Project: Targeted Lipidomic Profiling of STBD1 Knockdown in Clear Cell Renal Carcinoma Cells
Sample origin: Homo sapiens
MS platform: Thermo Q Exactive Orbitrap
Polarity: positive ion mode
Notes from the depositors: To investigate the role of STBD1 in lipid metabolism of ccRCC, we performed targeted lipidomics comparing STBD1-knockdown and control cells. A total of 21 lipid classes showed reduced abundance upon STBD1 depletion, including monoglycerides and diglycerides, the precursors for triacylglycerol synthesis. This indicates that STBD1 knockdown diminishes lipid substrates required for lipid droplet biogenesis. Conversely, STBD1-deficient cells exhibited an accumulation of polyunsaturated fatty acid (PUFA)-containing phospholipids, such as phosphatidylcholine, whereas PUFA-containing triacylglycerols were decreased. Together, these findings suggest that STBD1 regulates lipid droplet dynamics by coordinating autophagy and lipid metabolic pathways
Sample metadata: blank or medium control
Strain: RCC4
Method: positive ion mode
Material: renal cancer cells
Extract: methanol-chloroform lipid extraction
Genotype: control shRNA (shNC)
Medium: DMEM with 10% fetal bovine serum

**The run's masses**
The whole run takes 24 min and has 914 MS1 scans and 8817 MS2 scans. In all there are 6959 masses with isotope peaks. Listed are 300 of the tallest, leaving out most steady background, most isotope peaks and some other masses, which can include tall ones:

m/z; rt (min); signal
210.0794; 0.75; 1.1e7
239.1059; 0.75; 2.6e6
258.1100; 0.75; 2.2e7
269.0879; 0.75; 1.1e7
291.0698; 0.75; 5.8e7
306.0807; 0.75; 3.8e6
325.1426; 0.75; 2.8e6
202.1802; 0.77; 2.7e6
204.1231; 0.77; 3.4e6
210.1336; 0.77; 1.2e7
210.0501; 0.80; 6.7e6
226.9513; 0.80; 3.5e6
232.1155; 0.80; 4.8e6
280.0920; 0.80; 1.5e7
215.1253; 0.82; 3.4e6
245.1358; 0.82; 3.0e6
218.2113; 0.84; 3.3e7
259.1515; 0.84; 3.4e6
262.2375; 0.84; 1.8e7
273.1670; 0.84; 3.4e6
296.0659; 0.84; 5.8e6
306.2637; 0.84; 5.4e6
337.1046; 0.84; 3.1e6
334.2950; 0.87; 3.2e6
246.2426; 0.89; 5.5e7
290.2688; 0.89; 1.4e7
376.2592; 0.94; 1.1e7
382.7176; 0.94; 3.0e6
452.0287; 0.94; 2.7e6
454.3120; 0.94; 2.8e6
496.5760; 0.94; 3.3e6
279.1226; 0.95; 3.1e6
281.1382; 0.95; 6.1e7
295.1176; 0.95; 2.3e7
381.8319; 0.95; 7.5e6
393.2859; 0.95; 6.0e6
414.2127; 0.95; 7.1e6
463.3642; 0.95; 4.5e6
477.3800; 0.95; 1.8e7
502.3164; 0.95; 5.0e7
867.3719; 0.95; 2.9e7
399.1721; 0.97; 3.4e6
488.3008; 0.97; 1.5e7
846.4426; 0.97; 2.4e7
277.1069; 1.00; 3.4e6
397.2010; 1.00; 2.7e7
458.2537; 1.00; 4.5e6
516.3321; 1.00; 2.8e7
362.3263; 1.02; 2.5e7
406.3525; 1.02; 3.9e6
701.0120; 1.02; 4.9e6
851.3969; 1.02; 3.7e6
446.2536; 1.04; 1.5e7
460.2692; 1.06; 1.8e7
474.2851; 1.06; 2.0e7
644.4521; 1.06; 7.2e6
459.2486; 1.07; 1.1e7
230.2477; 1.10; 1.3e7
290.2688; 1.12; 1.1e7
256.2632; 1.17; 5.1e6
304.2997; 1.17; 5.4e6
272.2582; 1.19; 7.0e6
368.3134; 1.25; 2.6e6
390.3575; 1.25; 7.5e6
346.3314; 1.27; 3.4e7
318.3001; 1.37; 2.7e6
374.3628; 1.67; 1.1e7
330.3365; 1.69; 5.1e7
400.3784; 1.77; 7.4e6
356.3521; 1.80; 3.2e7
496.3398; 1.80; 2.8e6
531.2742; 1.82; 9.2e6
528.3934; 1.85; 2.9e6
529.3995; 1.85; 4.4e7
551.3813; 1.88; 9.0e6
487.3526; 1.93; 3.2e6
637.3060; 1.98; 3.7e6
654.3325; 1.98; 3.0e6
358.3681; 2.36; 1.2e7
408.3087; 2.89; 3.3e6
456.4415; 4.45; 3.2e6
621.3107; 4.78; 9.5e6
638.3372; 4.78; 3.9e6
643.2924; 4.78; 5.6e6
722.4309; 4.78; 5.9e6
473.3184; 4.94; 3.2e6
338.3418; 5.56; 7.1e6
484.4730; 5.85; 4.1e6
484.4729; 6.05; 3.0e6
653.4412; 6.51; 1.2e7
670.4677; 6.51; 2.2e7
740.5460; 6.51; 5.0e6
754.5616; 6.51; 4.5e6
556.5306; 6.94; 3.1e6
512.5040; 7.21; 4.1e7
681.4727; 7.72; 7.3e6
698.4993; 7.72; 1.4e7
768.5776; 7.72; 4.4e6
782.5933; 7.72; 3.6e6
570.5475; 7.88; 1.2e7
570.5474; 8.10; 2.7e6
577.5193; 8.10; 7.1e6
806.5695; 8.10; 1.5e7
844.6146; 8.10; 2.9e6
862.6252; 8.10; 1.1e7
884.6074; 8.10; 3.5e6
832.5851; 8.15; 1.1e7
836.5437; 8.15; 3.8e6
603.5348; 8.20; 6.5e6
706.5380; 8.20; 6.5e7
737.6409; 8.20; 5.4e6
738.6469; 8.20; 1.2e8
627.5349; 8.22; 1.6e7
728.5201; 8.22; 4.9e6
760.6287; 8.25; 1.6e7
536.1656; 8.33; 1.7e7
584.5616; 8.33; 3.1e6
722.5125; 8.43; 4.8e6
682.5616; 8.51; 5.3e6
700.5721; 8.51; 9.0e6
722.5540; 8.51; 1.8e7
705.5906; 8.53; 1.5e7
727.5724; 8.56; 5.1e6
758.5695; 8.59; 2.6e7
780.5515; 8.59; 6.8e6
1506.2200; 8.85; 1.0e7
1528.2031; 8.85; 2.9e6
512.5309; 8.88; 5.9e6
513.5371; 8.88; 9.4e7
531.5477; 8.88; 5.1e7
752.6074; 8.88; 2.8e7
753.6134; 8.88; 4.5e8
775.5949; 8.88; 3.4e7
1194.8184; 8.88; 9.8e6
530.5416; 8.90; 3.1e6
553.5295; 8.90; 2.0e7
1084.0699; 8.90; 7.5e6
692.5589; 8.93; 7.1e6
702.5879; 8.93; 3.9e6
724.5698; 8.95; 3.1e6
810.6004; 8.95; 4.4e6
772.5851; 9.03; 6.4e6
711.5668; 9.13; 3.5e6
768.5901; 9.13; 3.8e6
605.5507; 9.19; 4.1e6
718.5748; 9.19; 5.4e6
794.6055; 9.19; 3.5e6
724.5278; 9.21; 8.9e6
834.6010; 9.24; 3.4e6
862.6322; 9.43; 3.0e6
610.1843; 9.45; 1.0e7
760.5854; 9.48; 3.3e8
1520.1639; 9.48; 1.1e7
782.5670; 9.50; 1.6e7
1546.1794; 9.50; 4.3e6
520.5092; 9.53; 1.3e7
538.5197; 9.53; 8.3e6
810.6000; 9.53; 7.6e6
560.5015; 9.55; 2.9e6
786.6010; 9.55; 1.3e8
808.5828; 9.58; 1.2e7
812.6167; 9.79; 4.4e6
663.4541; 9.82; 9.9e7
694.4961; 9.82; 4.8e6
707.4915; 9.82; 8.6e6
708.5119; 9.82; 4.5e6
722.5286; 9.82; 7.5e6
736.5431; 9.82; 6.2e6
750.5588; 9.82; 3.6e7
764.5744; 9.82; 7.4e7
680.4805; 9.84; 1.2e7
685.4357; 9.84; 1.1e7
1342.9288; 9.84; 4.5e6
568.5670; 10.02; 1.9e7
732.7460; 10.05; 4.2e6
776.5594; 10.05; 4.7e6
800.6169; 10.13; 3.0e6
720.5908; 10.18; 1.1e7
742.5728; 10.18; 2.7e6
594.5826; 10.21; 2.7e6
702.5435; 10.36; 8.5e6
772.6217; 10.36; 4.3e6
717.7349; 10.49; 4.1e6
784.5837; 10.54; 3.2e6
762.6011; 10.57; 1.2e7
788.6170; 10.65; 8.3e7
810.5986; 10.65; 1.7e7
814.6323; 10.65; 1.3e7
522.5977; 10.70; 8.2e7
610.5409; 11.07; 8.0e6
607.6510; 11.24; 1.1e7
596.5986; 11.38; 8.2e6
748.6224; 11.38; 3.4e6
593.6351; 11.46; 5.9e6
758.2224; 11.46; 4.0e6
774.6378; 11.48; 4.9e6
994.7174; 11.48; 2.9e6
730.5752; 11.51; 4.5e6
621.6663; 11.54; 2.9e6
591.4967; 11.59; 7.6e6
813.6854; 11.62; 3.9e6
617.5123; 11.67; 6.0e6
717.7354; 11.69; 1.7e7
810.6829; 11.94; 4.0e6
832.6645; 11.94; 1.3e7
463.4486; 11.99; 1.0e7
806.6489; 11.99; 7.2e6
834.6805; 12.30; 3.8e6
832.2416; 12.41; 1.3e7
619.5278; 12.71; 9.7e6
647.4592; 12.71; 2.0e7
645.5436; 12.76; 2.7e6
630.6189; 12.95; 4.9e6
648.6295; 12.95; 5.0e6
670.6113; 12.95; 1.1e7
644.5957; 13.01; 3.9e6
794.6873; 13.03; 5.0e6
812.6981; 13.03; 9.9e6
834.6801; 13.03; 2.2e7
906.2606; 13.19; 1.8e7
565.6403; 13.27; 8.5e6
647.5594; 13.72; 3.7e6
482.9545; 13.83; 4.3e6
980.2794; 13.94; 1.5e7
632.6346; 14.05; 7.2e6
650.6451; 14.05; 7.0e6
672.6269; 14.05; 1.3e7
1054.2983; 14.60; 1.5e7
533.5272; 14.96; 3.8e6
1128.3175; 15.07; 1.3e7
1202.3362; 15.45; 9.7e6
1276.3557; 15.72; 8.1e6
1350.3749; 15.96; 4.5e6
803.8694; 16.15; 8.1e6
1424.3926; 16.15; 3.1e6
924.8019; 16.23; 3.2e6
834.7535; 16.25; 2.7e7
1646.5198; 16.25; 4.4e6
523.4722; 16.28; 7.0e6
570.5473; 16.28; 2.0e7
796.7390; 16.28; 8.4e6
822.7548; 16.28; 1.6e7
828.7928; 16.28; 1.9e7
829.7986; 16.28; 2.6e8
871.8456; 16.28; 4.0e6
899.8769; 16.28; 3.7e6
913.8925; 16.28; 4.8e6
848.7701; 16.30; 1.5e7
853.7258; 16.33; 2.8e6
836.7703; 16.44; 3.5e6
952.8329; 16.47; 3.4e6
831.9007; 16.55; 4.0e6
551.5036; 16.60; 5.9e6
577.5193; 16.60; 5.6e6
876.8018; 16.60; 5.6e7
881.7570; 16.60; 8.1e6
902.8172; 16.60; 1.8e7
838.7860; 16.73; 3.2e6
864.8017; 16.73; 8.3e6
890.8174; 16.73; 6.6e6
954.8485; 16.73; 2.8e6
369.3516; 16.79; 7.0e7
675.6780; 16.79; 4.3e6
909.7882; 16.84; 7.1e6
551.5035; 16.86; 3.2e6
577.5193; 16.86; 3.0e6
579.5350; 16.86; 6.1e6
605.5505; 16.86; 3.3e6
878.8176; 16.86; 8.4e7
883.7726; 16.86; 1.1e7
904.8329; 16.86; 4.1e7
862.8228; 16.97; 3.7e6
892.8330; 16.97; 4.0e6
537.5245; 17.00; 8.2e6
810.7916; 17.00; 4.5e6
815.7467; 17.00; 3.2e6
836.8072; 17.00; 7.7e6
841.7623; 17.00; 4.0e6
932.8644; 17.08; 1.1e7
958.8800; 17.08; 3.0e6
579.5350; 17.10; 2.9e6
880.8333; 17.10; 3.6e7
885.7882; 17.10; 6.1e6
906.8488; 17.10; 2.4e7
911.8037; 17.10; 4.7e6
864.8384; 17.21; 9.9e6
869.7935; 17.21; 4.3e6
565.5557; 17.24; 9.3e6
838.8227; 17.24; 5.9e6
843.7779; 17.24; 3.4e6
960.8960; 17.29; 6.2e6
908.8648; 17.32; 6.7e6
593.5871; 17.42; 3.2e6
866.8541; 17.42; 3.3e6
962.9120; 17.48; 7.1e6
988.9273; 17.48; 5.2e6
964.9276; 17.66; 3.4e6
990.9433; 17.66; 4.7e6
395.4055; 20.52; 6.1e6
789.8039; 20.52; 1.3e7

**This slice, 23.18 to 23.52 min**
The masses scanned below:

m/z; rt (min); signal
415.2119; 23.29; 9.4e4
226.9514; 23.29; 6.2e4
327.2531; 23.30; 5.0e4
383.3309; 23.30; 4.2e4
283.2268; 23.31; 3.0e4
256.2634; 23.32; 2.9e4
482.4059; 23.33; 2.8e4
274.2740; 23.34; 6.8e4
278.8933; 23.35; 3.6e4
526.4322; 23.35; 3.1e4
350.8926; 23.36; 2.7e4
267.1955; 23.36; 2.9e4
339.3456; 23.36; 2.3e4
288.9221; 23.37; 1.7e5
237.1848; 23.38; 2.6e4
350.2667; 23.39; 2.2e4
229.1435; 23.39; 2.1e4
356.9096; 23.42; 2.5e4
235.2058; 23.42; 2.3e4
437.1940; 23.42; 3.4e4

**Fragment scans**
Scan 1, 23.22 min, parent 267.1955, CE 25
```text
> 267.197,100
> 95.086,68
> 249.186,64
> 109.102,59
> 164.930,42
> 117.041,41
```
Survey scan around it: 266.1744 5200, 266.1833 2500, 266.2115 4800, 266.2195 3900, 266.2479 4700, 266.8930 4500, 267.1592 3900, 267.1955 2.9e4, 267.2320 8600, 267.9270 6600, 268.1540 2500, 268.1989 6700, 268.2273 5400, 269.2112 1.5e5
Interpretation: Composition C16H27O3+; not identified further. Confidence 0.98.
Assigned peaks:
m/z 95.086 C7H11+
m/z 109.102 C8H13+
m/z 249.186 C16H25O2+ loss of H2O
m/z 267.197 precursor
Ranked candidates for C16H26O3 [M+H]+:
0.27 CC1CCC2C(C)COC3CC4(C)CCC1C32OO4
0.05 COC(=O)C1=CCC(C(C)(O)CCC=C(C)C)CC1
0.68 something else

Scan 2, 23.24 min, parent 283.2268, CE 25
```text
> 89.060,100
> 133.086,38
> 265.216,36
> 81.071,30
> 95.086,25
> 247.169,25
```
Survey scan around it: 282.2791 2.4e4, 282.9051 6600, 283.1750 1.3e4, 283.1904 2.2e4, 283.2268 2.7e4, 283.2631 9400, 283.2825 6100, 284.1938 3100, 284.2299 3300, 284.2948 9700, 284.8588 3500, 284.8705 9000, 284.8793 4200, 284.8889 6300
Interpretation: Ion C17H31O3+, likely [M+H]+ of C17H30O3; structure open. Confidence 0.78. The spectrum may be mixed.
Assigned peaks:
m/z 81.071 C6H9+
m/z 95.086 C7H11+

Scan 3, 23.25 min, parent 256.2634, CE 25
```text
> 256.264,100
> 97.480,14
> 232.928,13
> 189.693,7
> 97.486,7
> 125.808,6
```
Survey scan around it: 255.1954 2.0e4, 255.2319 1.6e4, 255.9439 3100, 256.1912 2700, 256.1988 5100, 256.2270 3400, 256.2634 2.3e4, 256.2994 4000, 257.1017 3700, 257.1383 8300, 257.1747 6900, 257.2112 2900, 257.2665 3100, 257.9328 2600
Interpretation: Best ion formula, uncertain: C16H34NO+. A better scan would help confirm this.

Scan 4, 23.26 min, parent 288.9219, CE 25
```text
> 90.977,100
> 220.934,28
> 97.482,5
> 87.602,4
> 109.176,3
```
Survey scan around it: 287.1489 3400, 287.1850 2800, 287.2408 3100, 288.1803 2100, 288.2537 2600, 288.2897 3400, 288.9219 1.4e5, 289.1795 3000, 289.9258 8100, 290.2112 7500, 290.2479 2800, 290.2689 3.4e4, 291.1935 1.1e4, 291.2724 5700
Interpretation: Likely inorganic or metal-containing ion. A better scan would help confirm this. Confidence 0.78.

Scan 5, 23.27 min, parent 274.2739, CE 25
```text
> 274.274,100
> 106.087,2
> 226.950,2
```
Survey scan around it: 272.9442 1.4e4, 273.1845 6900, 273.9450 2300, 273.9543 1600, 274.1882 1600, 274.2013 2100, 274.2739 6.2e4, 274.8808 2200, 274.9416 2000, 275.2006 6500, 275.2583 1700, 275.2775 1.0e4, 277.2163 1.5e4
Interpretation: Composition C16H36NO2+; not identified further. A better scan would help confirm this. Confidence 0.98.
Assigned peaks:
m/z 106.087 C4H12NO2+
m/z 274.274 precursor

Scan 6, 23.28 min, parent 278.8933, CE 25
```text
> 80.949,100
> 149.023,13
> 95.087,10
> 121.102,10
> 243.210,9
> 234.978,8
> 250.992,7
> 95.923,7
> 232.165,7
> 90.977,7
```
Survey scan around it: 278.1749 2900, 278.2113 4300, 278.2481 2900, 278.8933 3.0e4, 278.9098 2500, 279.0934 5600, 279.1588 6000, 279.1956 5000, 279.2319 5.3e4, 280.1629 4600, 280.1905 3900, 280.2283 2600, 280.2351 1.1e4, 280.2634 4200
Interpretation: Likely inorganic or metal-containing ion. A better scan would help confirm this. Confidence 0.78. The spectrum may be mixed.

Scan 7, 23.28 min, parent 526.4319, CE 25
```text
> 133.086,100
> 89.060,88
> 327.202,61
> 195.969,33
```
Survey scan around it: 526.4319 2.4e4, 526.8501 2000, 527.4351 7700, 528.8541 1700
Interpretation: Best ion formula, uncertain: C27H60NO8+. Confidence 0.64. Likely class: Organooxygen compounds.
Assigned peaks:
m/z 327.202 C14H31O8+
Ranked candidates for C27H56O8 [M+NH4]+:
0.12 CCCCCCCCCCCCCOCCOCCOCCOCCOCCOCCOCCO
0.88 something else

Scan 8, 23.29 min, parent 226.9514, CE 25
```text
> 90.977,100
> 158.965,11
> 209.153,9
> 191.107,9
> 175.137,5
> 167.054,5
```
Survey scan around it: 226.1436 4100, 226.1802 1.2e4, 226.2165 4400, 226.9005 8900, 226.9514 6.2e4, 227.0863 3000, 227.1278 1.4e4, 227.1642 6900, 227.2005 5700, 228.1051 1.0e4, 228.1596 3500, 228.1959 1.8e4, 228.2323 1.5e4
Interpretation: Likely salt cluster ion. Confidence 0.97.

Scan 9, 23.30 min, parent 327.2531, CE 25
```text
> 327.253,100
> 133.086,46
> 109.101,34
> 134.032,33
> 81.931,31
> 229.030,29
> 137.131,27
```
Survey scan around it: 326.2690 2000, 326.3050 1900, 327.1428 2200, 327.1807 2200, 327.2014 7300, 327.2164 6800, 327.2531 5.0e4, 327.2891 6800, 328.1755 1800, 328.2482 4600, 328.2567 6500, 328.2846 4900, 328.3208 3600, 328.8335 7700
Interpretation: Composition C19H35O4+; not identified further. A better scan would help confirm this.

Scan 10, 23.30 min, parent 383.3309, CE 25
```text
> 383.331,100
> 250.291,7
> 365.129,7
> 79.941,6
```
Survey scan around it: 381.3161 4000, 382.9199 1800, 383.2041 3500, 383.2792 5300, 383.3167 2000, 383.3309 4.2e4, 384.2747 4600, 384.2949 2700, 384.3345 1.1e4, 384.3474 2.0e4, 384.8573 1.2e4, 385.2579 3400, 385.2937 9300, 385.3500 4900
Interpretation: Best ion formula, uncertain: C27H43O+. A better scan would help confirm this.

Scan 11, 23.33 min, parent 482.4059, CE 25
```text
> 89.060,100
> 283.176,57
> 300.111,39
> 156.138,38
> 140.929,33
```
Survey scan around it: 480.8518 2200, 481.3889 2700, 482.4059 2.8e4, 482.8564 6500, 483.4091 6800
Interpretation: Composition C25H56NO7+; not identified further. A better scan would help confirm this. Confidence 0.96.
Assigned peaks:
m/z 156.138 C9H18NO+
m/z 283.176 C12H27O7+

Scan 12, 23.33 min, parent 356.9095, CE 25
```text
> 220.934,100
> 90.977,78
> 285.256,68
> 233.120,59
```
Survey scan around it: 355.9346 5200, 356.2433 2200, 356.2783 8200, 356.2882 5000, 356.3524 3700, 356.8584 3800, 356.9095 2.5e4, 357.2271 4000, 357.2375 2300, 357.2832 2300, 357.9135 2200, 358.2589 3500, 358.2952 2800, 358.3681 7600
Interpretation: Likely inorganic or metal-containing ion. A better scan would help confirm this. Confidence 0.78.

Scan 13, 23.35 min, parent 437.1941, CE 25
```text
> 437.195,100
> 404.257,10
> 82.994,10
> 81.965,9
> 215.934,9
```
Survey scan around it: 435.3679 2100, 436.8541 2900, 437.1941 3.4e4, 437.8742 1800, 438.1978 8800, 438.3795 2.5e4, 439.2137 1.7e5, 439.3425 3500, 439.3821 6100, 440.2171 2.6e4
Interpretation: Best ion formula, uncertain: C24H30NaO6+. This ion alone may not settle the call.

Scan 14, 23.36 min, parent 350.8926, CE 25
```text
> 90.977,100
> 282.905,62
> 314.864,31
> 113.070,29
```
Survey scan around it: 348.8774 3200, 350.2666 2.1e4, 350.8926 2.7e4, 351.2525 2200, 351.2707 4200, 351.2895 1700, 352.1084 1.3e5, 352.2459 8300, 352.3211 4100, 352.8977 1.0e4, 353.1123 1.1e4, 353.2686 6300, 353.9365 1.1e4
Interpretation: Likely inorganic or metal-containing ion. Confidence 0.65.

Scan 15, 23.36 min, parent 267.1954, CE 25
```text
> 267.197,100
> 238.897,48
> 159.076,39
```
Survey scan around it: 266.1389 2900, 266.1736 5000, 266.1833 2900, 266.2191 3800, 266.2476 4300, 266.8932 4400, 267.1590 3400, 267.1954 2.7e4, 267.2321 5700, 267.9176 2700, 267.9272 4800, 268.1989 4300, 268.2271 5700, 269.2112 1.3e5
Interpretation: Best ion formula, uncertain: C16H27O3+. A better scan would help confirm this.

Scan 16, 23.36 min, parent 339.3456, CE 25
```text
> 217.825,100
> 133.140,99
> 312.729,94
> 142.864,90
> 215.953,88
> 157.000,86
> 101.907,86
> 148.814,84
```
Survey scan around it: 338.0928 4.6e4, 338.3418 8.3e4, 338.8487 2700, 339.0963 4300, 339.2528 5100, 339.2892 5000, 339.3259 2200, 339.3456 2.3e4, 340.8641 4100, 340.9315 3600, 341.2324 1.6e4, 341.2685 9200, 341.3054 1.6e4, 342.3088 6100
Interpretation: Composition C22H44NO+; not identified further. The selected precursor is its M+1 isotope peak.

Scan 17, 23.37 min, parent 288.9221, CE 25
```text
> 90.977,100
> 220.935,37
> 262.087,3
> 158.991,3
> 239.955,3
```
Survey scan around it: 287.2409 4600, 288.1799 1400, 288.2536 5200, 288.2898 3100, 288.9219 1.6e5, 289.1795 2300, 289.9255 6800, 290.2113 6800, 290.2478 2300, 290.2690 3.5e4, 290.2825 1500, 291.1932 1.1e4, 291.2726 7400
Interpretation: Likely inorganic or metal-containing ion. Confidence 0.65.

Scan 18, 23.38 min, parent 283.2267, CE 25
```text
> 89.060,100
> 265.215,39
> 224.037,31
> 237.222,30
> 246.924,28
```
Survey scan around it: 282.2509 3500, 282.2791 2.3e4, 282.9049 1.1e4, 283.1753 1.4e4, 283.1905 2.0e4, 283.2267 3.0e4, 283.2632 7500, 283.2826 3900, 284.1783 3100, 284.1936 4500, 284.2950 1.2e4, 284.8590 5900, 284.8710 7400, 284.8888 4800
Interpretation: Best ion formula, uncertain: C17H31O3+. Confidence 0.89. The spectrum may be mixed.
Assigned peaks:
m/z 237.222 C16H29O+ loss of CH2O2
Ranked candidates for C17H30O3 [M+H]+:
0.07 5-hydroxy-3,4-dimethyl-5-undecylfuran-2-one, CCCCCCCCCCCC1(O)OC(=O)C(C)=C1C
0.05 5-decyl-3-ethyl-4-hydroxy-5-methylfuran-2-one, CCCCCCCCCCC1(C)OC(=O)C(CC)=C1O
0.88 something else

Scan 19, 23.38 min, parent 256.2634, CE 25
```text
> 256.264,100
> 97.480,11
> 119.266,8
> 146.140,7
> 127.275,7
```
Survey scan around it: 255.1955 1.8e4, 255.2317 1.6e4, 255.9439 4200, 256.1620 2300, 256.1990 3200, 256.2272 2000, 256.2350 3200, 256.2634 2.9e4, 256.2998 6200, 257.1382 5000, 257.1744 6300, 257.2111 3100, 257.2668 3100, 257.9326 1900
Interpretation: Best ion formula, uncertain: C16H34NO+. A better scan would help confirm this.

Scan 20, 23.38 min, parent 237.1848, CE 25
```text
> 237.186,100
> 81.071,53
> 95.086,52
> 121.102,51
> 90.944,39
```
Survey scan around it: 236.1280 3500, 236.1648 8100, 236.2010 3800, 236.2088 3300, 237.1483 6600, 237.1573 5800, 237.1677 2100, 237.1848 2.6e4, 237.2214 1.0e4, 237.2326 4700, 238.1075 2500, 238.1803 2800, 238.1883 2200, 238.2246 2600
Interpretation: Composition C15H25O2+; not identified further. Confidence 0.99.
Assigned peaks:
m/z 81.071 C6H9+
m/z 95.086 C7H11+
m/z 121.102 C9H13+
m/z 237.186 precursor
Ranked candidates for C15H24O2 [M+H]+:
0.12 Latia luciferin, CC(=COC=O)CCC1=C(C)CCCC1(C)C
0.06 Capsidiol, C=C(C)C1CC=C2C(O)CC(O)C(C)C2(C)C1
0.03 CC1(C)CC2C1CCC1(C)CC23OC1CC3O
0.03 Dihydropetasol, C=C(C)C1CC2(C)C(=CC1O)CCC(O)C2C
0.76 something else

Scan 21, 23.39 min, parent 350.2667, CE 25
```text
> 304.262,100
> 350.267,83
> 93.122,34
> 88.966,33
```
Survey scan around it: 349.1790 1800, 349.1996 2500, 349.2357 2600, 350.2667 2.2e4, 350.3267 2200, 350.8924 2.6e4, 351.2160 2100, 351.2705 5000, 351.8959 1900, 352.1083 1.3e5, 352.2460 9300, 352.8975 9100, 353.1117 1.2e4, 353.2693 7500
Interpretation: Best ion formula, uncertain: C19H37NNaO3+. A better scan would help confirm this. Confidence 0.80.
Assigned peaks:
m/z 304.262 C18H35NNaO+ loss of CH2O2
m/z 350.267 precursor
Ranked candidates for C19H37NO3 [M+Na]+:
0.09 Val-C14:0, CCCCCCCCCCCCCC(=O)NC(C(=O)O)C(C)C
0.04 Ala-C16:0, CCCCCCCCCCCCCCCC(=O)NC(C)C(=O)O
0.87 something else

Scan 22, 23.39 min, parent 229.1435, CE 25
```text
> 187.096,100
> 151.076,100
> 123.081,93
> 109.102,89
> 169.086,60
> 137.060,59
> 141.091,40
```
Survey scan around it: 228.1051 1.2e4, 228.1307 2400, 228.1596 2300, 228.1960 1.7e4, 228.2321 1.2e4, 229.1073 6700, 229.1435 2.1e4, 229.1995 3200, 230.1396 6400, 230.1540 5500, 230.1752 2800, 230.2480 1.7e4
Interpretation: Ion C12H21O4+, likely [M+H]+ of C12H20O4; structure open. Confidence 0.88.
Assigned peaks:
m/z 109.102 C8H13+
m/z 123.081 C8H11O+
m/z 141.091 C8H13O2+ loss of C4H8O2
m/z 151.076 C9H11O2+

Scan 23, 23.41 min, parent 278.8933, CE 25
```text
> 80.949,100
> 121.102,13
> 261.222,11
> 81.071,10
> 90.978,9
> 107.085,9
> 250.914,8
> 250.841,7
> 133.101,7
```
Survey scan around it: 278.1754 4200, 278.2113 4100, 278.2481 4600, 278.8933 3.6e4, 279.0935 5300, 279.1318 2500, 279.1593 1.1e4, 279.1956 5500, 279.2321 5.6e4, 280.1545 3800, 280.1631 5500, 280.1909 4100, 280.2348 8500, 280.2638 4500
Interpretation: Likely inorganic or metal-containing ion. A better scan would help confirm this. Confidence 0.78. The spectrum may be mixed.

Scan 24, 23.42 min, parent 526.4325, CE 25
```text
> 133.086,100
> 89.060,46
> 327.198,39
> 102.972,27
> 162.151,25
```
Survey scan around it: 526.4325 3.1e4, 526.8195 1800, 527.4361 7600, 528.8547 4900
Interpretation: Best ion formula, uncertain: C27H60NO8+. A better scan would help confirm this. Confidence 0.73.

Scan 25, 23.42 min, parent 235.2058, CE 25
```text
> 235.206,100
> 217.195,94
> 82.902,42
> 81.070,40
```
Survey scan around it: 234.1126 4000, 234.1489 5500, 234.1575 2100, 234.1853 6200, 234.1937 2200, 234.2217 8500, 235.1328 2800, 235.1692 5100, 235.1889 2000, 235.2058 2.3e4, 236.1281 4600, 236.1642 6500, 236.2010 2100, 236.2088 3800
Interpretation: Best ion formula, uncertain: C16H27O+.

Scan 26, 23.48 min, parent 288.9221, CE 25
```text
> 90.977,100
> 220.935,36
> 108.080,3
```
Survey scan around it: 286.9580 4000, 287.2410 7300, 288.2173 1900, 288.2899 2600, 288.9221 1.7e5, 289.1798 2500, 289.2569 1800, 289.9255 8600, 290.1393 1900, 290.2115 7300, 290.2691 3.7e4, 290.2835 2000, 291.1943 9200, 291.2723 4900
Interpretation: Likely inorganic or metal-containing ion. A better scan would help confirm this. Confidence 0.78.

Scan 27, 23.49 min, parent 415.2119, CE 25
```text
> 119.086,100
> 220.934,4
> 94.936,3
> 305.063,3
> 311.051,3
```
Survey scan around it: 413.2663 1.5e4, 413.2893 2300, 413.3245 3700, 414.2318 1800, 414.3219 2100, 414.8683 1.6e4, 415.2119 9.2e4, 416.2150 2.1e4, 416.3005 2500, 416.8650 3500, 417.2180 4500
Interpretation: Best ion formula, uncertain: C24H31O6+. Confidence 0.81.
Assigned peaks:
m/z 119.086 C9H11+

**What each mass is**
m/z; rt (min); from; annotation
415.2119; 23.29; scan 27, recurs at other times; tentatively C24H31O6+ (perhaps background, or a peak's tail)
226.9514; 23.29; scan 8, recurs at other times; probably a salt cluster ion (perhaps background, or a peak's tail)
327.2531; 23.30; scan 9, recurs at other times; probably C19H35O4+ (perhaps background, or a peak's tail)
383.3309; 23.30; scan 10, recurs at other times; tentatively C27H43O+ (perhaps background, or a peak's tail)
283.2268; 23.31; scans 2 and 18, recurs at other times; probably C17H30O3 [M+H]+ (the spectrum may be mixed) (perhaps background, or a peak's tail)
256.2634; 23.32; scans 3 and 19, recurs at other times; tentatively C16H34NO+ (perhaps background, or a peak's tail)
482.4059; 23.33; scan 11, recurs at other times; probably C25H56NO7+ (perhaps background, or a peak's tail)
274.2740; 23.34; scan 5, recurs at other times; probably C16H36NO2+ (perhaps background, or a peak's tail)
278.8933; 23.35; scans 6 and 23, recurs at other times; probably an inorganic or metal-containing ion (perhaps background, or a peak's tail)
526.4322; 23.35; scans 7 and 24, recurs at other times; tentatively C27H60NO8+ (perhaps background, or a peak's tail)
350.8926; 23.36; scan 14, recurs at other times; probably an inorganic or metal-containing ion (perhaps background, or a peak's tail)
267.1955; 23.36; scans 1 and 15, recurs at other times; C16H27O3+ (perhaps background, or a peak's tail)
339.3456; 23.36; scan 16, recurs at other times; perhaps an isotope peak of C22H44NO+ (perhaps background, or a peak's tail)
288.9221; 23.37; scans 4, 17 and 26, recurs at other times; probably an inorganic or metal-containing ion (perhaps background, or a peak's tail)
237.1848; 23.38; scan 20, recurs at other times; C15H25O2+ (perhaps background, or a peak's tail)
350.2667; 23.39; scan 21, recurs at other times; tentatively C19H37NNaO3+ (perhaps background, or a peak's tail)
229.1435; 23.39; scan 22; probably C12H20O4 [M+H]+
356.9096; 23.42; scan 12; probably an inorganic or metal-containing ion
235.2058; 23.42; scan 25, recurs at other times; tentatively C16H27O+ (perhaps background, or a peak's tail)
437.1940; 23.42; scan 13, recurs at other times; tentatively C24H30NaO6+ (perhaps background, or a peak's tail)